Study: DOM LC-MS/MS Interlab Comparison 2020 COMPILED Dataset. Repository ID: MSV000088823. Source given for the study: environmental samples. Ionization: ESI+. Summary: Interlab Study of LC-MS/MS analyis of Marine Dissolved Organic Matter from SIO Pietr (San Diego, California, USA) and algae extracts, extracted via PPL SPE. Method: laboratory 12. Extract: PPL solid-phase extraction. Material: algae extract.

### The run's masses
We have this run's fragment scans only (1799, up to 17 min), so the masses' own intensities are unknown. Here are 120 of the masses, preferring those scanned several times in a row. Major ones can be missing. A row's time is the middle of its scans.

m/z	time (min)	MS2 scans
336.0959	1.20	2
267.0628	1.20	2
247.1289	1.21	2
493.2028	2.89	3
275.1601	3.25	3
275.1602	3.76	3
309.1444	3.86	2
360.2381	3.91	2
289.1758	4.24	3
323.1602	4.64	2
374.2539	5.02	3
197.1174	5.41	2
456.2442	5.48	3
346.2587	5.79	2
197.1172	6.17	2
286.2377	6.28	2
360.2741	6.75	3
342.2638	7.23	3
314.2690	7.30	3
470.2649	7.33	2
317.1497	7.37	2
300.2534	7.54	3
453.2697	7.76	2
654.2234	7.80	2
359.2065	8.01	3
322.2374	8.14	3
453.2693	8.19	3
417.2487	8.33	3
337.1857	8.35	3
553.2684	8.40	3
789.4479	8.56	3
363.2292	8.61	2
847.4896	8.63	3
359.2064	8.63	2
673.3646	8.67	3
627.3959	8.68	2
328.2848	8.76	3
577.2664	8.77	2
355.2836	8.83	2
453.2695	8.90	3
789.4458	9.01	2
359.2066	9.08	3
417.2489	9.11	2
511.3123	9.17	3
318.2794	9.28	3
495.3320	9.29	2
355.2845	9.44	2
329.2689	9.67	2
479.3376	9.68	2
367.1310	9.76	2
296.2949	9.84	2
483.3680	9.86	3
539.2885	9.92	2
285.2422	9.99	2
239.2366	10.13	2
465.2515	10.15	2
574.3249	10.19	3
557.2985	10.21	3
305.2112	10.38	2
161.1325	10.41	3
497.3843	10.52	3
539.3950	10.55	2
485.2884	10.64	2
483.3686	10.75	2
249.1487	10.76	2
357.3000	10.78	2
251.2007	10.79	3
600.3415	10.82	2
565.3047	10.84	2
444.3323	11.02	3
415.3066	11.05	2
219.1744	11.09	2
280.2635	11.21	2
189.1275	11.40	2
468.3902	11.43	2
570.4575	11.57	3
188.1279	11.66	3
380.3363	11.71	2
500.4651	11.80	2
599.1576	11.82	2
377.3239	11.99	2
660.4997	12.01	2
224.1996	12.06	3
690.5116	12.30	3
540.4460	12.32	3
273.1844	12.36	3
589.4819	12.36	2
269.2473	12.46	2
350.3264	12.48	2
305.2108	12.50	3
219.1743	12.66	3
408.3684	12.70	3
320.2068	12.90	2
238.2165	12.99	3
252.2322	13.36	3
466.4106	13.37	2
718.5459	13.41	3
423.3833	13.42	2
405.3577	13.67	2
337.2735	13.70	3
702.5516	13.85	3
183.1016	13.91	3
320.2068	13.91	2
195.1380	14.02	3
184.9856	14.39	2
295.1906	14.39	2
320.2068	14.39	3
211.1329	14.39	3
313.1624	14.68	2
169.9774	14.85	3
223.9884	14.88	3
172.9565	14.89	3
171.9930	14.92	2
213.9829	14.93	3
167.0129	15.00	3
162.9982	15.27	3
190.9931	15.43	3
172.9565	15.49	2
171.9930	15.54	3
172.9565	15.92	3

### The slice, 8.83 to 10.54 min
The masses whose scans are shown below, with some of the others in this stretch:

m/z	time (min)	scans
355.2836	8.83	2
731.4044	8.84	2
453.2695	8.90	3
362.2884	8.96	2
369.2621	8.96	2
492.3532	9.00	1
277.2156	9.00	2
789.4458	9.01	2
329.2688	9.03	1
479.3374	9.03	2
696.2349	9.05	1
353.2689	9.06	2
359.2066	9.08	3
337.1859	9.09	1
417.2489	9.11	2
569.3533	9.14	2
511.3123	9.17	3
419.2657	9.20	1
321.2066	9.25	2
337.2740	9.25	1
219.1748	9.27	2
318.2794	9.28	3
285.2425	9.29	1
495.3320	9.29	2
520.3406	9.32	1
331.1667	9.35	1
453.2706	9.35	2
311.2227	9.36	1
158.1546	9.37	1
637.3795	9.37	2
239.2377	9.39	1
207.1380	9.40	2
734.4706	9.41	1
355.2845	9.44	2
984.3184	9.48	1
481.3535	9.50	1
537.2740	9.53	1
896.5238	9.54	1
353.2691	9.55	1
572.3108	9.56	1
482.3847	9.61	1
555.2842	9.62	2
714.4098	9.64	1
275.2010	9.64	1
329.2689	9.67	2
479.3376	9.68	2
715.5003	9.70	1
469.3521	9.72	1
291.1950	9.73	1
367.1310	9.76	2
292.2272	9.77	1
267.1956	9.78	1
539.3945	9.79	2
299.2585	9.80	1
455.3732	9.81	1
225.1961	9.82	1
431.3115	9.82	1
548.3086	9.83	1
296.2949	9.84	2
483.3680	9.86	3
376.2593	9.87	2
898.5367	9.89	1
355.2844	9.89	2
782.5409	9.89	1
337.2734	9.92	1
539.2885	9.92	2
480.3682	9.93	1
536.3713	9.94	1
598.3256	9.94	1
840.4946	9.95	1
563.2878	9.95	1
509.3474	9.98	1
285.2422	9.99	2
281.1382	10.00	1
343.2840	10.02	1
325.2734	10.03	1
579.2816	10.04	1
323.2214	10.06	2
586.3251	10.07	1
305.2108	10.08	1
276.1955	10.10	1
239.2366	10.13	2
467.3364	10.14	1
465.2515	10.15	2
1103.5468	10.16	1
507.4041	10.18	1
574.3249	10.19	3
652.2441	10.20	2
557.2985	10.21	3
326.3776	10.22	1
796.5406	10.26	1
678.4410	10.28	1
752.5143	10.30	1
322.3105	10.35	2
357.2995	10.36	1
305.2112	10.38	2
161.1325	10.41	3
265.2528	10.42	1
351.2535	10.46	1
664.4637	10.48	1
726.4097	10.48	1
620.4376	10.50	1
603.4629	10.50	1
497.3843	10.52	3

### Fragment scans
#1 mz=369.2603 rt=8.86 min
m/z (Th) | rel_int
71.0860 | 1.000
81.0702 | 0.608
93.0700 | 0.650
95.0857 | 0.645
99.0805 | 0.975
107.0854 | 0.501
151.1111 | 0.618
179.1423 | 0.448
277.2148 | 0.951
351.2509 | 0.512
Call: Tentative composition C16H37N2O7+. Another ion of the same compound would help confirm this. Estimated probability 0.67.
Peak assignments: m/z 351.2509 C16H35N2O6+ (H2O lost); m/z 277.2148 C13H29N2O4+ (C3H8O3 lost); m/z 107.0854 C8H11+; m/z 99.0805 C6H11O+; m/z 95.0857 C7H11+; m/z 93.0700 C7H9+; m/z 81.0702 C6H9+; m/z 71.0860 C5H11+

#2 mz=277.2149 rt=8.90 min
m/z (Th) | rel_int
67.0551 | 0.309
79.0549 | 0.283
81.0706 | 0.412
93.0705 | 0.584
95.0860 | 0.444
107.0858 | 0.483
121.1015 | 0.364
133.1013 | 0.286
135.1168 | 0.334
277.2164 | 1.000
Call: Low-mass fragments fit 107.0858 C8H11+, 95.0860 C7H11+, 93.0705 C7H9+, 81.0706 C6H9+, 79.0549 C6H7+, 67.0551 C5H7+.

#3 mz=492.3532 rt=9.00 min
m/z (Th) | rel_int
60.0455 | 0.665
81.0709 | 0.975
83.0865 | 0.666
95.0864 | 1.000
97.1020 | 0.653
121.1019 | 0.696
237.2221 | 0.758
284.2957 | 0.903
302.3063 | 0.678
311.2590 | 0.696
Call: Likely formula C25H49NO8 ([M+H]+, ion C25H50NO8+). A better scan would help confirm this. Estimated probability 0.74.
Peak assignments: m/z 311.2590 C19H35O3+ (C6H15NO5 lost); m/z 302.3063 C18H40NO2+ (C7H10O6 lost); m/z 284.2957 C18H38NO+; m/z 237.2221 C16H29O+; m/z 97.1020 C7H13+; m/z 95.0864 C7H11+; m/z 83.0865 C6H11+; m/z 81.0709 C6H9+; m/z 60.0455 C2H6NO+

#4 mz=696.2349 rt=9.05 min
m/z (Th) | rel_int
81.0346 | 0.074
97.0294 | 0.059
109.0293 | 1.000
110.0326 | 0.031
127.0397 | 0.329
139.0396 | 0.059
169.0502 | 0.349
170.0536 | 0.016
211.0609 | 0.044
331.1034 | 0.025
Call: Likely formula C28H38O19 ([M+NH4]+, ion C28H42NO19+). Estimated probability 0.87.
Peak assignments: m/z 211.0609 C10H11O5+; m/z 169.0502 C8H9O4+; m/z 139.0396 C7H7O3+; m/z 127.0397 C6H7O3+; m/z 109.0293 C6H5O2+; m/z 97.0294 C5H5O2+; m/z 81.0346 C5H5O+

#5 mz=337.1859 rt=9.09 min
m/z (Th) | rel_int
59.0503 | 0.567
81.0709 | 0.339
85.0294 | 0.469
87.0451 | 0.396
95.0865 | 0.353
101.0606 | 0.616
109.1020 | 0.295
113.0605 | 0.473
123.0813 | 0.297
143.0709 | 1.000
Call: Likely formula C15H28O8 ([M+H]+, ion C15H29O8+). Estimated probability 0.88.
Peak assignments: m/z 143.0709 C7H11O3+ (C8H18O5 lost); m/z 113.0605 C6H9O2+; m/z 109.1020 C8H13+; m/z 101.0606 C5H9O2+; m/z 95.0865 C7H11+; m/z 87.0451 C4H7O2+; m/z 85.0294 C4H5O2+; m/z 81.0709 C6H9+; m/z 59.0503 C3H7O+

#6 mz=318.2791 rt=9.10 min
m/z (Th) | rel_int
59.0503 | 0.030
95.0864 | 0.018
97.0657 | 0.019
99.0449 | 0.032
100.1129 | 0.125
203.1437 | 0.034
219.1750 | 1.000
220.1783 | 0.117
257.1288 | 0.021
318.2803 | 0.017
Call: Composition C21H36NO+; not identified further. Estimated probability 1.00.
Peak assignments: m/z 318.2803 precursor; m/z 219.1750 C15H23O+ (C6H13N lost); m/z 100.1129 C6H14N+

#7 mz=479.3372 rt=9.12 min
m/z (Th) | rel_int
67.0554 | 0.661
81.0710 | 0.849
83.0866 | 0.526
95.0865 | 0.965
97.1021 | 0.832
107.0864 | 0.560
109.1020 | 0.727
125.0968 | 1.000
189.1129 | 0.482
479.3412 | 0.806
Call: Composition C28H47O6+; not identified further. Estimated probability 0.96.
Peak assignments: m/z 479.3412 precursor; m/z 189.1129 C9H17O4+; m/z 109.1020 C8H13+; m/z 107.0864 C8H11+; m/z 97.1021 C7H13+; m/z 95.0865 C7H11+; m/z 83.0866 C6H11+; m/z 81.0710 C6H9+; m/z 67.0554 C5H7+

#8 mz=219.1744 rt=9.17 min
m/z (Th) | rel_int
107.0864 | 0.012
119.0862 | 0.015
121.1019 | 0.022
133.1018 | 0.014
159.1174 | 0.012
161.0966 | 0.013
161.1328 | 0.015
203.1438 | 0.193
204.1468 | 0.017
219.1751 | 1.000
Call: Composition C15H23O+; not identified further. Estimated probability 1.00.
Peak assignments: m/z 219.1751 precursor; m/z 203.1438 C14H19O+ (CH4 lost); m/z 161.1328 C12H17+ (C3H6O lost); m/z 161.0966 C11H13O+ (C4H10 lost); m/z 159.1174 C12H15+ (C3H8O lost); m/z 119.0862 C9H11+ (C6H12O lost); m/z 107.0864 C8H11+ (C7H12O lost)

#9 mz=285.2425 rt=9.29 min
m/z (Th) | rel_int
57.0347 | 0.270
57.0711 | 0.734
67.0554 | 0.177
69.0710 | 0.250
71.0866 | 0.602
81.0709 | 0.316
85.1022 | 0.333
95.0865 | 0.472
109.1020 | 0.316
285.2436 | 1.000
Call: C17H34O4, seen as [M+H-H2O]+: MG 14:0.
Peak assignments: m/z 285.2436 precursor; m/z 109.1020 C8H13+ (C9H20O3 lost); m/z 95.0865 C7H11+ (C10H22O3 lost); m/z 85.1022 C6H13+; m/z 81.0709 C6H9+; m/z 71.0866 C5H11+; m/z 69.0710 C5H9+; m/z 67.0554 C5H7+; m/z 57.0711 C4H9+; m/z 57.0347 C3H5O+

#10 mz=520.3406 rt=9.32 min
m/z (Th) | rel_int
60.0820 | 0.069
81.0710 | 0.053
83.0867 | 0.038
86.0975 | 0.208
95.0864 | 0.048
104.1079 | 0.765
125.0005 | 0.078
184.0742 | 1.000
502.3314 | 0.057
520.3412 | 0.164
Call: Level 3: LPC 18:2 | C26H50NO7P | [M+H]+. Double-bond position and branching are not determined.
Peak assignments: m/z 520.3412 precursor; m/z 502.3314 C26H49NO6P+ (H2O lost); m/z 184.0742 C5H15NO4P+; m/z 125.0005 C2H6O4P+; m/z 104.1079 C5H14NO+; m/z 95.0864 C7H11+; m/z 86.0975 C5H12N+; m/z 81.0710 C6H9+; m/z 60.0820 C3H10N+

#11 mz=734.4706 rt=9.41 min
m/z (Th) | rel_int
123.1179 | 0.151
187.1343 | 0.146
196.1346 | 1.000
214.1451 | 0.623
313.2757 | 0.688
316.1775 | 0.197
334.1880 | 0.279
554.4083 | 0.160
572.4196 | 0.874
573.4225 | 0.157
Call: Likely formula C37H67NO13 ([M+H]+, ion C37H68NO13+). Estimated probability 0.90.
Peak assignments: m/z 572.4196 C31H58NO8+ (C6H10O5 lost); m/z 554.4083 C31H56NO7+ (C6H12O6 lost); m/z 334.1880 C15H28NO7+; m/z 316.1775 C15H26NO6+; m/z 313.2757 C19H37O3+; m/z 214.1451 C11H20NO3+; m/z 196.1346 C11H18NO2+; m/z 187.1343 C10H19O3+

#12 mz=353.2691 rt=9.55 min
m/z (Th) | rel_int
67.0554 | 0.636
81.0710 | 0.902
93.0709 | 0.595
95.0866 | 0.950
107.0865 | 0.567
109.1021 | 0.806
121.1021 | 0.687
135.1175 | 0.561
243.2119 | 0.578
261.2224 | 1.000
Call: C21H36O4, seen as [M+H]+: MG 18:3.
Peak assignments: m/z 261.2224 C18H29O+ (C3H8O3 lost); m/z 243.2119 C18H27+; m/z 109.1021 C8H13+; m/z 107.0865 C8H11+; m/z 95.0866 C7H11+; m/z 93.0709 C7H9+; m/z 81.0710 C6H9+; m/z 67.0554 C5H7+

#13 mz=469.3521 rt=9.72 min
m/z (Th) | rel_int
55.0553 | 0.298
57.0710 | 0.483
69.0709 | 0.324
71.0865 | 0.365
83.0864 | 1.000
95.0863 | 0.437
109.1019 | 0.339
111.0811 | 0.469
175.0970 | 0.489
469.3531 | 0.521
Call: Tentative composition C27H49O6+. Estimated probability 0.88.
Peak assignments: m/z 469.3531 precursor; m/z 175.0970 C8H15O4+; m/z 111.0811 C7H11O+; m/z 109.1019 C8H13+; m/z 95.0863 C7H11+; m/z 83.0864 C6H11+; m/z 71.0865 C5H11+; m/z 69.0709 C5H9+; m/z 57.0710 C4H9+; m/z 55.0553 C4H7+

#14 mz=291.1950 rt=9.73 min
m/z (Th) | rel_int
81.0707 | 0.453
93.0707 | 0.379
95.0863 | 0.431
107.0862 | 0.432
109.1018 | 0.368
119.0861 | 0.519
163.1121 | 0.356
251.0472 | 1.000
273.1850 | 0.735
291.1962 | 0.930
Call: Composition C18H27O3+; not identified further. Estimated probability 1.00.
Peak assignments: m/z 291.1962 precursor; m/z 163.1121 C11H15O+ (C7H12O2 lost); m/z 119.0861 C9H11+ (C9H16O3 lost); m/z 109.1018 C8H13+ (C10H14O3 lost); m/z 107.0862 C8H11+ (C10H16O3 lost); m/z 95.0863 C7H11+ (C11H16O3 lost); m/z 93.0707 C7H9+ (C11H18O3 lost); m/z 81.0707 C6H9+

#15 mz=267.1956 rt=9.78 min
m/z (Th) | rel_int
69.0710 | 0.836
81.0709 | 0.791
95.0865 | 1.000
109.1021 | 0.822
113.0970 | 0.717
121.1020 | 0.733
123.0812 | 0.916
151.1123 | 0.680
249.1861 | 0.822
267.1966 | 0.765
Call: Likely formula C16H26O3 ([M+H]+, ion C16H27O3+). Estimated probability 0.78.
Peak assignments: m/z 267.1966 precursor; m/z 249.1861 C16H25O2+ (H2O lost); m/z 151.1123 C10H15O+ (C6H12O2 lost); m/z 113.0970 C7H13O+ (C9H14O2 lost); m/z 109.1021 C8H13+ (C8H14O3 lost); m/z 95.0865 C7H11+ (C9H16O3 lost); m/z 81.0709 C6H9+ (C10H18O3 lost); m/z 69.0710 C5H9+ (C11H18O3 lost)
Ranked candidates for C16H26O3 [M+H]+: 9-(5-propylfuran-2-yl)nonanoic acid, CCCc1ccc(CCCCCCCCC(=O)O)o1 (0.24); 5-Butyl-2-furanoctanoic acid, CCCCc1ccc(CCCCCCCC(=O)O)o1 (0.13); other (0.63)

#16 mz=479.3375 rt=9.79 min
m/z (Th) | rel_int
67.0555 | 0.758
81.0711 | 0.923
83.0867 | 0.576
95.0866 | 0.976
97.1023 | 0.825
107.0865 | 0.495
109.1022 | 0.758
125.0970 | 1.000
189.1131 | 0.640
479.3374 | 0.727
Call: Composition C28H47O6+; not identified further. Estimated probability 0.96.
Peak assignments: m/z 479.3374 precursor; m/z 189.1131 C9H17O4+; m/z 109.1022 C8H13+; m/z 107.0865 C8H11+; m/z 97.1023 C7H13+; m/z 95.0866 C7H11+; m/z 83.0867 C6H11+; m/z 81.0711 C6H9+; m/z 67.0555 C5H7+

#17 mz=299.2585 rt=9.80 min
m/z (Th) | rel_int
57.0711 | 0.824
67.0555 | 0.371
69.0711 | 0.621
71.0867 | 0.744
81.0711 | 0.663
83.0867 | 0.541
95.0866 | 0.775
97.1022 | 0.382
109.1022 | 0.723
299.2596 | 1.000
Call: Low-mass fragments fit 109.1022 C8H13+, 97.1022 C7H13+, 95.0866 C7H11+, 83.0867 C6H11+, 81.0711 C6H9+.

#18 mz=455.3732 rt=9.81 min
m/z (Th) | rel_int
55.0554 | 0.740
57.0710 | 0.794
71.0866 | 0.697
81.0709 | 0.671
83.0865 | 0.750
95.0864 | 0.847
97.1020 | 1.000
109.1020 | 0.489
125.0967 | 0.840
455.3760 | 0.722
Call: Low-mass fragments fit 109.1020 C8H13+, 97.1020 C7H13+, 95.0864 C7H11+, 83.0865 C6H11+, 81.0709 C6H9+, 71.0866 C5H11+.

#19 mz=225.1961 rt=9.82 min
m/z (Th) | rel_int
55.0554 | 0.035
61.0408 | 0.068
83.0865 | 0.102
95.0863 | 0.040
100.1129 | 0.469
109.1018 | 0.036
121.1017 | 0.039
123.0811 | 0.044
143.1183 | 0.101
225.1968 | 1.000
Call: Best structure, with high confidence: Dicyclohexylurea, O=C(NC1CCCCC1)NC1CCCCC1 (C13H24N2O, [M+H]+). Estimated probability 1.00.
Peak assignments: m/z 225.1968 precursor; m/z 143.1183 C7H15N2O+ (*NC(=O)NC1CCCCC1); m/z 109.1018 C8H13+ (C5H12N2O lost); m/z 100.1129 C6H14N+ (*NC1CCCCC1); m/z 95.0863 C7H11+ (C6H14N2O lost); m/z 83.0865 C6H11+ (*C1CCCCC1); m/z 55.0554 C4H7+ (C9H18N2O lost)
Ranked candidates for C13H24N2O [M+H]+: Dicyclohexylurea, O=C(NC1CCCCC1)NC1CCCCC1 (1.00); other (0.00)

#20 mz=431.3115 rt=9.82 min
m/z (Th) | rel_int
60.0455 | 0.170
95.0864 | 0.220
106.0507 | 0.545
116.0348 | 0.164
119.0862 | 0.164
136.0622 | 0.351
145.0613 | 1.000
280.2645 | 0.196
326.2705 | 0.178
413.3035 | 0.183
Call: Likely formula C22H42N2O6 ([M+H]+, ion C22H43N2O6+). Estimated probability 0.96.
Peak assignments: m/z 413.3035 C22H41N2O5+ (H2O lost); m/z 326.2705 C19H36NO3+ (C3H7NO3 lost); m/z 280.2645 C18H34NO+ (C4H9NO5 lost); m/z 145.0613 C5H9N2O3+; m/z 136.0622 C4H10NO4+; m/z 119.0862 C9H11+; m/z 116.0348 C4H6NO3+; m/z 106.0507 C3H8NO3+; m/z 95.0864 C7H11+; m/z 60.0455 C2H6NO+

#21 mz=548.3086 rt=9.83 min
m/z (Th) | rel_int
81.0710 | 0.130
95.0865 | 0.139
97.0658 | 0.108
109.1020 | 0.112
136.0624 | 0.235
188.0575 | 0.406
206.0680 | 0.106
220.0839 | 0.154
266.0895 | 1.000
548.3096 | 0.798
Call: Tentative composition C27H42N5O7+. This spectrum alone may not be enough to confirm it. Estimated probability 0.61.
Peak assignments: m/z 548.3096 precursor; m/z 266.0895 C10H12N5O4+; m/z 136.0624 C5H6N5+; m/z 109.1020 C8H13+; m/z 97.0658 C6H9O+; m/z 95.0865 C7H11+; m/z 81.0710 C6H9+

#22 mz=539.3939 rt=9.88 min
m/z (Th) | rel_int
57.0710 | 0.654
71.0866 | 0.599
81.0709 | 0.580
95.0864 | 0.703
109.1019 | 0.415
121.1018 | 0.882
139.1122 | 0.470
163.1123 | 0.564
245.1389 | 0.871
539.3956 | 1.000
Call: Tentative composition C31H55O7+. Estimated probability 0.67.
Peak assignments: m/z 539.3956 precursor; m/z 163.1123 C11H15O+; m/z 139.1122 C9H15O+; m/z 109.1019 C8H13+; m/z 95.0864 C7H11+; m/z 81.0709 C6H9+; m/z 71.0866 C5H11+; m/z 57.0710 C4H9+

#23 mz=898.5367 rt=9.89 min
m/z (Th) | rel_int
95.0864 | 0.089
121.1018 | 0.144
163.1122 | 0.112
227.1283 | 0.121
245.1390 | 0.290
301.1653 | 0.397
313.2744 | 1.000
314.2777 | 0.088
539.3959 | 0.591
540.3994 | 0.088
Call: Likely formula C43H76O18 ([M+NH4]+, ion C43H80NO18+).

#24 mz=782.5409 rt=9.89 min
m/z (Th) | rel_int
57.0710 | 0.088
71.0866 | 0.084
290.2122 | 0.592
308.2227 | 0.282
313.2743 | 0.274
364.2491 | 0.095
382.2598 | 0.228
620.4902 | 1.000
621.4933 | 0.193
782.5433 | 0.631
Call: Low-mass fragments fit 71.0866 C5H11+.

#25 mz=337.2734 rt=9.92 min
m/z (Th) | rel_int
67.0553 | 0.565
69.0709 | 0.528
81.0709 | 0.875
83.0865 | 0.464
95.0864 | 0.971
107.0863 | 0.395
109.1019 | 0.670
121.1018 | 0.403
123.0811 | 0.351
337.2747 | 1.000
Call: Probably MG 18:2, C21H38O4, as [M+H-H2O]+. Estimated probability 0.89.
Peak assignments: m/z 337.2747 precursor; m/z 109.1019 C8H13+; m/z 107.0863 C8H11+; m/z 95.0864 C7H11+; m/z 83.0865 C6H11+; m/z 81.0709 C6H9+; m/z 69.0709 C5H9+; m/z 67.0553 C5H7+

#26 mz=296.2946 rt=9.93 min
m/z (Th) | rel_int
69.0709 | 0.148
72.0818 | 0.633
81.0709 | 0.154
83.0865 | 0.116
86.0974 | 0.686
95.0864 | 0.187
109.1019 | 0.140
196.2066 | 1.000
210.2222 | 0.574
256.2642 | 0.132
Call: Likely formula C19H37NO ([M+H]+, ion C19H38NO+). Estimated probability 0.81.
Peak assignments: m/z 210.2222 C14H28N+ (C5H10O lost); m/z 196.2066 C13H26N+ (C6H12O lost); m/z 109.1019 C8H13+ (C11H25NO lost); m/z 95.0864 C7H11+; m/z 86.0974 C5H12N+; m/z 83.0865 C6H11+; m/z 81.0709 C6H9+; m/z 72.0818 C4H10N+; m/z 69.0709 C5H9+

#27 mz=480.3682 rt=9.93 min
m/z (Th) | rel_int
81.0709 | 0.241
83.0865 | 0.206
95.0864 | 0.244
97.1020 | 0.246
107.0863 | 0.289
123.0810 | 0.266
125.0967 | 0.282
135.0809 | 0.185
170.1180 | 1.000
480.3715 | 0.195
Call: Composition C28H50NO5+; not identified further. Estimated probability 0.93.
Peak assignments: m/z 480.3715 precursor; m/z 170.1180 C9H16NO2+; m/z 135.0809 C9H11O+; m/z 107.0863 C8H11+; m/z 97.1020 C7H13+; m/z 95.0864 C7H11+; m/z 83.0865 C6H11+; m/z 81.0709 C6H9+

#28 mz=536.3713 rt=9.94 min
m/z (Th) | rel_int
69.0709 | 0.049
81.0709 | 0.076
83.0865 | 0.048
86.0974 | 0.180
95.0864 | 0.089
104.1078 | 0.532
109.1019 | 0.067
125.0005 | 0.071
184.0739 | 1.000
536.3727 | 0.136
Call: lysophosphatidylcholine; LPC 19:1; C27H54NO7P; [M+H]+.
Peak assignments: m/z 536.3727 precursor; m/z 184.0739 C5H15NO4P+; m/z 125.0005 C2H6O4P+; m/z 109.1019 C8H13+; m/z 104.1078 C5H14NO+; m/z 95.0864 C7H11+; m/z 86.0974 C5H12N+; m/z 83.0865 C6H11+; m/z 81.0709 C6H9+; m/z 69.0709 C5H9+

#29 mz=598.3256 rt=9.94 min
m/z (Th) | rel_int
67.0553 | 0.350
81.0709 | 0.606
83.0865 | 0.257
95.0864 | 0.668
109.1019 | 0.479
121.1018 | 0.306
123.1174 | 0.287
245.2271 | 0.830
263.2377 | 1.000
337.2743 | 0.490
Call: Composition C27H52NO11S+; not identified further. Estimated probability 0.93.
Peak assignments: m/z 109.1019 C8H13+; m/z 95.0864 C7H11+; m/z 83.0865 C6H11+; m/z 81.0709 C6H9+; m/z 67.0553 C5H7+

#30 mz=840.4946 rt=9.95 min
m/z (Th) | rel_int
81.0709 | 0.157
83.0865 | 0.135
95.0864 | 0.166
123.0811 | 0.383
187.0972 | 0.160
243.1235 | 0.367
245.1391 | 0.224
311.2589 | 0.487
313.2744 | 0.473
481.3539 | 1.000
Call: Likely formula C40H70O17 ([M+NH4]+, ion C40H74NO17+). A better scan would help confirm this. Estimated probability 0.73.
Peak assignments: m/z 481.3539 C28H49O6+; m/z 245.1391 C12H21O5+; m/z 243.1235 C12H19O5+; m/z 187.0972 C9H15O4+; m/z 95.0864 C7H11+; m/z 83.0865 C6H11+; m/z 81.0709 C6H9+

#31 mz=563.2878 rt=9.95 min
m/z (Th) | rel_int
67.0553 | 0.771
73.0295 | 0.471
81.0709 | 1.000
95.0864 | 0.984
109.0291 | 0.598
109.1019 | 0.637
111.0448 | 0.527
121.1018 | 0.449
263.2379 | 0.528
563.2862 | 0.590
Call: Low-mass fragments fit 111.0448 C6H7O2+, 109.1019 C8H13+, 109.0291 C6H5O2+, 95.0864 C7H11+, 81.0709 C6H9+, 73.0295 C3H5O2+, 67.0553 C5H7+. Candidate ion formulas, none certain: C27H47O10S+, score 0.19.

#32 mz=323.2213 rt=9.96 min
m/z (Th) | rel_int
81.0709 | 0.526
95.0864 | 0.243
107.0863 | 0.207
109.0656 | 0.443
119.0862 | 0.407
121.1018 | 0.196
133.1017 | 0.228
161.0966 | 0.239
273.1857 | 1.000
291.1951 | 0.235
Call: Composition C19H31O4+; not identified further. Estimated probability 1.00.
Peak assignments: m/z 161.0966 C11H13O+ (C8H18O3 lost); m/z 119.0862 C9H11+; m/z 109.0656 C7H9O+; m/z 107.0863 C8H11+; m/z 95.0864 C7H11+; m/z 81.0709 C6H9+

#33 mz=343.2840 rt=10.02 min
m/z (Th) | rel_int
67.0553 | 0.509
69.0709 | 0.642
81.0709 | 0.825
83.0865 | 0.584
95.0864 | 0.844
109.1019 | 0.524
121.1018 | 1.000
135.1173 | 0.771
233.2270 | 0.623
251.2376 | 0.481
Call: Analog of MG 18:1; mass difference -14.0157, -CH2. Likely C20H38O4, observed as [M+H]+. Suggests one CH2 fewer (demethylated form or lower homolog).
Peak assignments: m/z 233.2270 C17H29+; m/z 109.1019 C8H13+; m/z 95.0864 C7H11+; m/z 83.0865 C6H11+; m/z 81.0709 C6H9+; m/z 69.0709 C5H9+; m/z 67.0553 C5H7+

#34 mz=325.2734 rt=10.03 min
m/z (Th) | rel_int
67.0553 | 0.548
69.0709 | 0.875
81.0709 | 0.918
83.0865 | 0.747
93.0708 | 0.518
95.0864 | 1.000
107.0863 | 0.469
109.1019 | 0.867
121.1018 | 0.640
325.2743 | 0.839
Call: Comes out with scan 33, and the two masses fit one molecule, C20H38O4, as [M+H]+ there and [M+H-H2O]+ here. So this ion is probably C20H37O3+.
Peak assignments: m/z 325.2743 precursor; m/z 109.1019 C8H13+; m/z 107.0863 C8H11+; m/z 95.0864 C7H11+; m/z 93.0708 C7H9+; m/z 83.0865 C6H11+; m/z 81.0709 C6H9+; m/z 69.0709 C5H9+; m/z 67.0553 C5H7+

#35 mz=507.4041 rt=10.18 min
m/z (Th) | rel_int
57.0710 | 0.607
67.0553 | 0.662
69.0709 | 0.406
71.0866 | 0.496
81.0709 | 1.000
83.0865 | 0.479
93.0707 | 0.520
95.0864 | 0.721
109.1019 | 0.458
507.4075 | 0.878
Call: Tentative composition C31H55O5+.
Peak assignments: m/z 507.4075 precursor; m/z 109.1019 C8H13+; m/z 95.0864 C7H11+; m/z 93.0707 C7H9+; m/z 83.0865 C6H11+; m/z 81.0709 C6H9+; m/z 71.0866 C5H11+; m/z 69.0709 C5H9+; m/z 67.0553 C5H7+; m/z 57.0710 C4H9+

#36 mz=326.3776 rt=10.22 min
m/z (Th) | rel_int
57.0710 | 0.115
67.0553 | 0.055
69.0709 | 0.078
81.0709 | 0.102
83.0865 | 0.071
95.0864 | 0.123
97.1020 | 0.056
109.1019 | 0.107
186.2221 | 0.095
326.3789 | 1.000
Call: Tentative composition C22H48N+.

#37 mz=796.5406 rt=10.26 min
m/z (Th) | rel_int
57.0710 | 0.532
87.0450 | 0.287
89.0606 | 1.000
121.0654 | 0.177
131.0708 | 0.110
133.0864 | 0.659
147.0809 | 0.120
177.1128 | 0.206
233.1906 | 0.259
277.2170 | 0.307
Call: Likely formula C40H74O14 ([M+NH4]+, ion C40H78NO14+). Estimated probability 0.97.
Peak assignments: m/z 177.1128 C8H17O4+; m/z 147.0809 C10H11O+; m/z 131.0708 C6H11O3+; m/z 121.0654 C8H9O+; m/z 89.0606 C4H9O2+; m/z 87.0450 C4H7O2+; m/z 57.0710 C4H9+
Ranked candidates for C40H74O14 [M+NH4]+: Triton X-100.13, CC(C)(C)CC(C)(C)c1ccc(OCCOCCOCCOCCOCCOCCOCCOCCOCCOCCOCCOCCOCCO)cc1 (0.48); CCCCCCCCc1ccc(OCCOCCOCCOCCOCCOCCOCCOCCOCCOCCOCCOCCOCCO)cc1 (0.15); other (0.37)

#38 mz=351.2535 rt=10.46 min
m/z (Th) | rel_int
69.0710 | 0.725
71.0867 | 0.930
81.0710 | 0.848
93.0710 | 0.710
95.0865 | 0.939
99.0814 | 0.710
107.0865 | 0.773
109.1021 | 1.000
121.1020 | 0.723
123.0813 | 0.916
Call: Level 3: related to FA 18:3;O, with +C3H4O (+56.0262 Da). That gives C21H34O4 ([M+H]+). The scaffold is a hypothesis.
Peak assignments: m/z 109.1021 C8H13+; m/z 107.0865 C8H11+; m/z 99.0814 C6H11O+; m/z 95.0865 C7H11+; m/z 93.0710 C7H9+; m/z 81.0710 C6H9+; m/z 71.0867 C5H11+; m/z 69.0710 C5H9+

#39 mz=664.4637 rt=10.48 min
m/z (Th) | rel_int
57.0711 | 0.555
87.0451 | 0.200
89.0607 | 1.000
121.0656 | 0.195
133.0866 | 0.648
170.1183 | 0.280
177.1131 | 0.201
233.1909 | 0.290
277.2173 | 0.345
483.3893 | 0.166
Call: Composition C34H66NO11+; not identified further. Estimated probability 1.00.
Peak assignments: m/z 277.2173 C18H29O2+; m/z 233.1909 C16H25O+; m/z 177.1131 C8H17O4+; m/z 170.1183 C9H16NO2+; m/z 121.0656 C8H9O+; m/z 89.0607 C4H9O2+; m/z 87.0451 C4H7O2+; m/z 57.0711 C4H9+

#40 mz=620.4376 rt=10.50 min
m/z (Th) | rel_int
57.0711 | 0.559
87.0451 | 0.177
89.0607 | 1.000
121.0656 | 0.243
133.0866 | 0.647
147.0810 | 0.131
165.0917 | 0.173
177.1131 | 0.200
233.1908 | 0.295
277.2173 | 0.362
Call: Likely formula C32H58O10 ([M+NH4]+, ion C32H62NO10+). Estimated probability 0.98.
Peak assignments: m/z 277.2173 C18H29O2+; m/z 233.1908 C16H25O+; m/z 177.1131 C8H17O4+; m/z 165.0917 C10H13O2+; m/z 147.0810 C10H11O+; m/z 121.0656 C8H9O+; m/z 89.0607 C4H9O2+; m/z 87.0451 C4H7O2+; m/z 57.0711 C4H9+
Ranked candidates for C32H58O10 [M+NH4]+: Igepal CA, CC(C)(C)CC(C)(C)c1ccc(OCCOCCOCCOCCOCCOCCOCCOCCOCCO)cc1 (0.48); CCCCCCCCc1ccc(OCCOCCOCCOCCOCCOCCOCCOCCOCCO)cc1 (0.10); other (0.42)

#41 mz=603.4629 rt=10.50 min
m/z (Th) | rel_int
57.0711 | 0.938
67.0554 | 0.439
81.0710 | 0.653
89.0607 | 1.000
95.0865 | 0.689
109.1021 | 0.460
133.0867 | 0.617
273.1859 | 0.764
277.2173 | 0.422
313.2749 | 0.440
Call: Composition C37H63O6+; not identified further. Estimated probability 0.98.
Peak assignments: m/z 313.2749 C19H37O3+; m/z 277.2173 C18H29O2+; m/z 273.1859 C18H25O2+; m/z 109.1021 C8H13+; m/z 95.0865 C7H11+; m/z 81.0710 C6H9+; m/z 67.0554 C5H7+; m/z 57.0711 C4H9+

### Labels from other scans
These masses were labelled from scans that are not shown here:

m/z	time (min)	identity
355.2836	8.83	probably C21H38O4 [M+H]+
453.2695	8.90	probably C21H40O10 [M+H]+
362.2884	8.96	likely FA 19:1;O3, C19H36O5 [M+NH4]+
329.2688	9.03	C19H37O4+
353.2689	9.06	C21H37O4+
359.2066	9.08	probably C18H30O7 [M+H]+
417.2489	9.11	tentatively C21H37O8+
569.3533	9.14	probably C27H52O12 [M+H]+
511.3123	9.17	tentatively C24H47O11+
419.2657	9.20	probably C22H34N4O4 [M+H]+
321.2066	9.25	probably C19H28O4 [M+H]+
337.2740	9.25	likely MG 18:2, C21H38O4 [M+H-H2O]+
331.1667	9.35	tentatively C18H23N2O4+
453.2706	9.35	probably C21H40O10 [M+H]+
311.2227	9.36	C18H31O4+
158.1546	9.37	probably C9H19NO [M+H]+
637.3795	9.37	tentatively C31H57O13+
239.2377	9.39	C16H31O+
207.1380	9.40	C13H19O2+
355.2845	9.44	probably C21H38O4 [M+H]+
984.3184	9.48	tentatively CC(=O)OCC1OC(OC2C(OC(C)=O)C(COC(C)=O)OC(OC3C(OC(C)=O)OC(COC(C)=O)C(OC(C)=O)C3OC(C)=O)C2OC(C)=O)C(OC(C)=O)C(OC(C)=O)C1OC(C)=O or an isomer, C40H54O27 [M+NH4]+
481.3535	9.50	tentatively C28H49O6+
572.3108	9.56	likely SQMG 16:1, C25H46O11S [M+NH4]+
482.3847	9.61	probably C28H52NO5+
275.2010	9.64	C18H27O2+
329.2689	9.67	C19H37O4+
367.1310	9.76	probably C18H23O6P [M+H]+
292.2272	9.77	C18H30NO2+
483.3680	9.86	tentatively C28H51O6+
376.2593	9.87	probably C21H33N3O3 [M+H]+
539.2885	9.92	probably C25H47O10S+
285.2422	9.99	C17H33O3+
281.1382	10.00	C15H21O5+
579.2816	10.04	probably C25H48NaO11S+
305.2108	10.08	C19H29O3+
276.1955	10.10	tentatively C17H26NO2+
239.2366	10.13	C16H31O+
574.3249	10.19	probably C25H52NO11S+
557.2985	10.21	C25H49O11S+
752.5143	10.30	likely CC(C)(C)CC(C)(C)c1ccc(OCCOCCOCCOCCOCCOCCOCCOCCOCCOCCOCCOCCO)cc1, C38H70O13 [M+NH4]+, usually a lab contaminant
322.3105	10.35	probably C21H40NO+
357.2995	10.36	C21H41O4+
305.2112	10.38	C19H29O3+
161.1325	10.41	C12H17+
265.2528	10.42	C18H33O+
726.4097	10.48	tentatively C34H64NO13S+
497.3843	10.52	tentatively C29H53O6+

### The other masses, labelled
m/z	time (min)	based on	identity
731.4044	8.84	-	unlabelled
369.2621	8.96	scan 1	tentatively C16H37N2O7+
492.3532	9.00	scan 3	probably C25H49NO8 [M+H]+
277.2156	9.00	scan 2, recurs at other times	unlabelled (perhaps background, or a peak's tail)
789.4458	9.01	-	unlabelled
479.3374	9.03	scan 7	C28H47O6+
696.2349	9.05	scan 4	probably C28H38O19 [M+NH4]+
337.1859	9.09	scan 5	probably C15H28O8 [M+H]+
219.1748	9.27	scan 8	C15H23O+
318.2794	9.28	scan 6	C21H36NO+
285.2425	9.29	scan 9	putatively MG 14:0, C17H34O4 [M+H-H2O]+
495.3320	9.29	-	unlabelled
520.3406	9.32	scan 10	LPC 18:2, C26H50NO7P [M+H]+
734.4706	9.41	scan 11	probably C37H67NO13 [M+H]+
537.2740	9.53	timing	probably [M+H-H2O]+ of the molecule that gives 572.3108 (likely SQMG 16:1)
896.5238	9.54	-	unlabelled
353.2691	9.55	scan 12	putatively MG 18:3, C21H36O4 [M+H]+
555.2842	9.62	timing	probably [M+H]+ of the molecule that gives 572.3108 (likely SQMG 16:1)
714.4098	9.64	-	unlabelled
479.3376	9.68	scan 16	C28H47O6+
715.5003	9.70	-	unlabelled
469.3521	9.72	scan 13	tentatively C27H49O6+
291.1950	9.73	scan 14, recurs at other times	C18H27O3+ (perhaps background, or a peak's tail)
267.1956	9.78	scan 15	probably C16H26O3 [M+H]+
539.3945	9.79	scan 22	tentatively C31H55O7+
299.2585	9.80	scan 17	unlabelled
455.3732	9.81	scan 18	unlabelled
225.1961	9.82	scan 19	Dicyclohexylurea, C13H24N2O [M+H]+, usually a lab contaminant
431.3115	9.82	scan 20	probably C22H42N2O6 [M+H]+
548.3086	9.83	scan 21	tentatively C27H42N5O7+
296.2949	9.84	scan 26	probably C19H37NO [M+H]+
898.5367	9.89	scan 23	probably C43H76O18 [M+NH4]+
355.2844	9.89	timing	probably [M+H]+ of the molecule that gives 337.2734 (likely MG 18:2)
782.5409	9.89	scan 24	unlabelled
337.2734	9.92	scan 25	likely MG 18:2, C21H38O4 [M+H-H2O]+
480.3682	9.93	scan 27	C28H50NO5+
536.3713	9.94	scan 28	LPC 19:1, C27H54NO7P [M+H]+
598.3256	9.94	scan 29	C27H52NO11S+
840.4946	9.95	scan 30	probably C40H70O17 [M+NH4]+
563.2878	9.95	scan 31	unlabelled
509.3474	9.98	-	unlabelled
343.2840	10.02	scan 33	probably C20H38O4 [M+H]+
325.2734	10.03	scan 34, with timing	probably [M+H-H2O]+ of the molecule that gives 343.2840 (C20H38O4)
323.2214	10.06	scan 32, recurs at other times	C19H31O4+ (perhaps background, or a peak's tail)
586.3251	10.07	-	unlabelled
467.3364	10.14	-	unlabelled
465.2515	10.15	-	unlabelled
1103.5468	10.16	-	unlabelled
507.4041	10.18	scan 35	tentatively C31H55O5+
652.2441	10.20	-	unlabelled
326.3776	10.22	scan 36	tentatively C22H48N+
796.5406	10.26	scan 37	probably C40H74O14 [M+NH4]+, in a PEG-type series, so probably a contaminant
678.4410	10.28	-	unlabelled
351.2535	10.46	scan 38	probably C21H34O4 [M+H]+
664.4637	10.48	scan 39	C34H66NO11+, in a PEG-type series, so probably a contaminant
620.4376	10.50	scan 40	probably C32H58O10 [M+NH4]+, in a PEG-type series, so probably a contaminant
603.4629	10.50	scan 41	C37H63O6+

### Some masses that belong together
- At 9.56 min, 3 masses probably come from one molecule, likely SQMG 16:1 (C25H46O11S): 572.3108 [M+NH4]+, 555.2842 [M+H]+ and 537.2740 [M+H-H2O]+.
- At 9.92 min, 2 masses probably come from one molecule, likely MG 18:2 (C21H38O4): 337.2734 [M+H-H2O]+ and 355.2844 [M+H]+.
- At 10.02 min, 2 masses probably come from one molecule, C20H38O4: 343.2840 [M+H]+ and 325.2734 [M+H-H2O]+.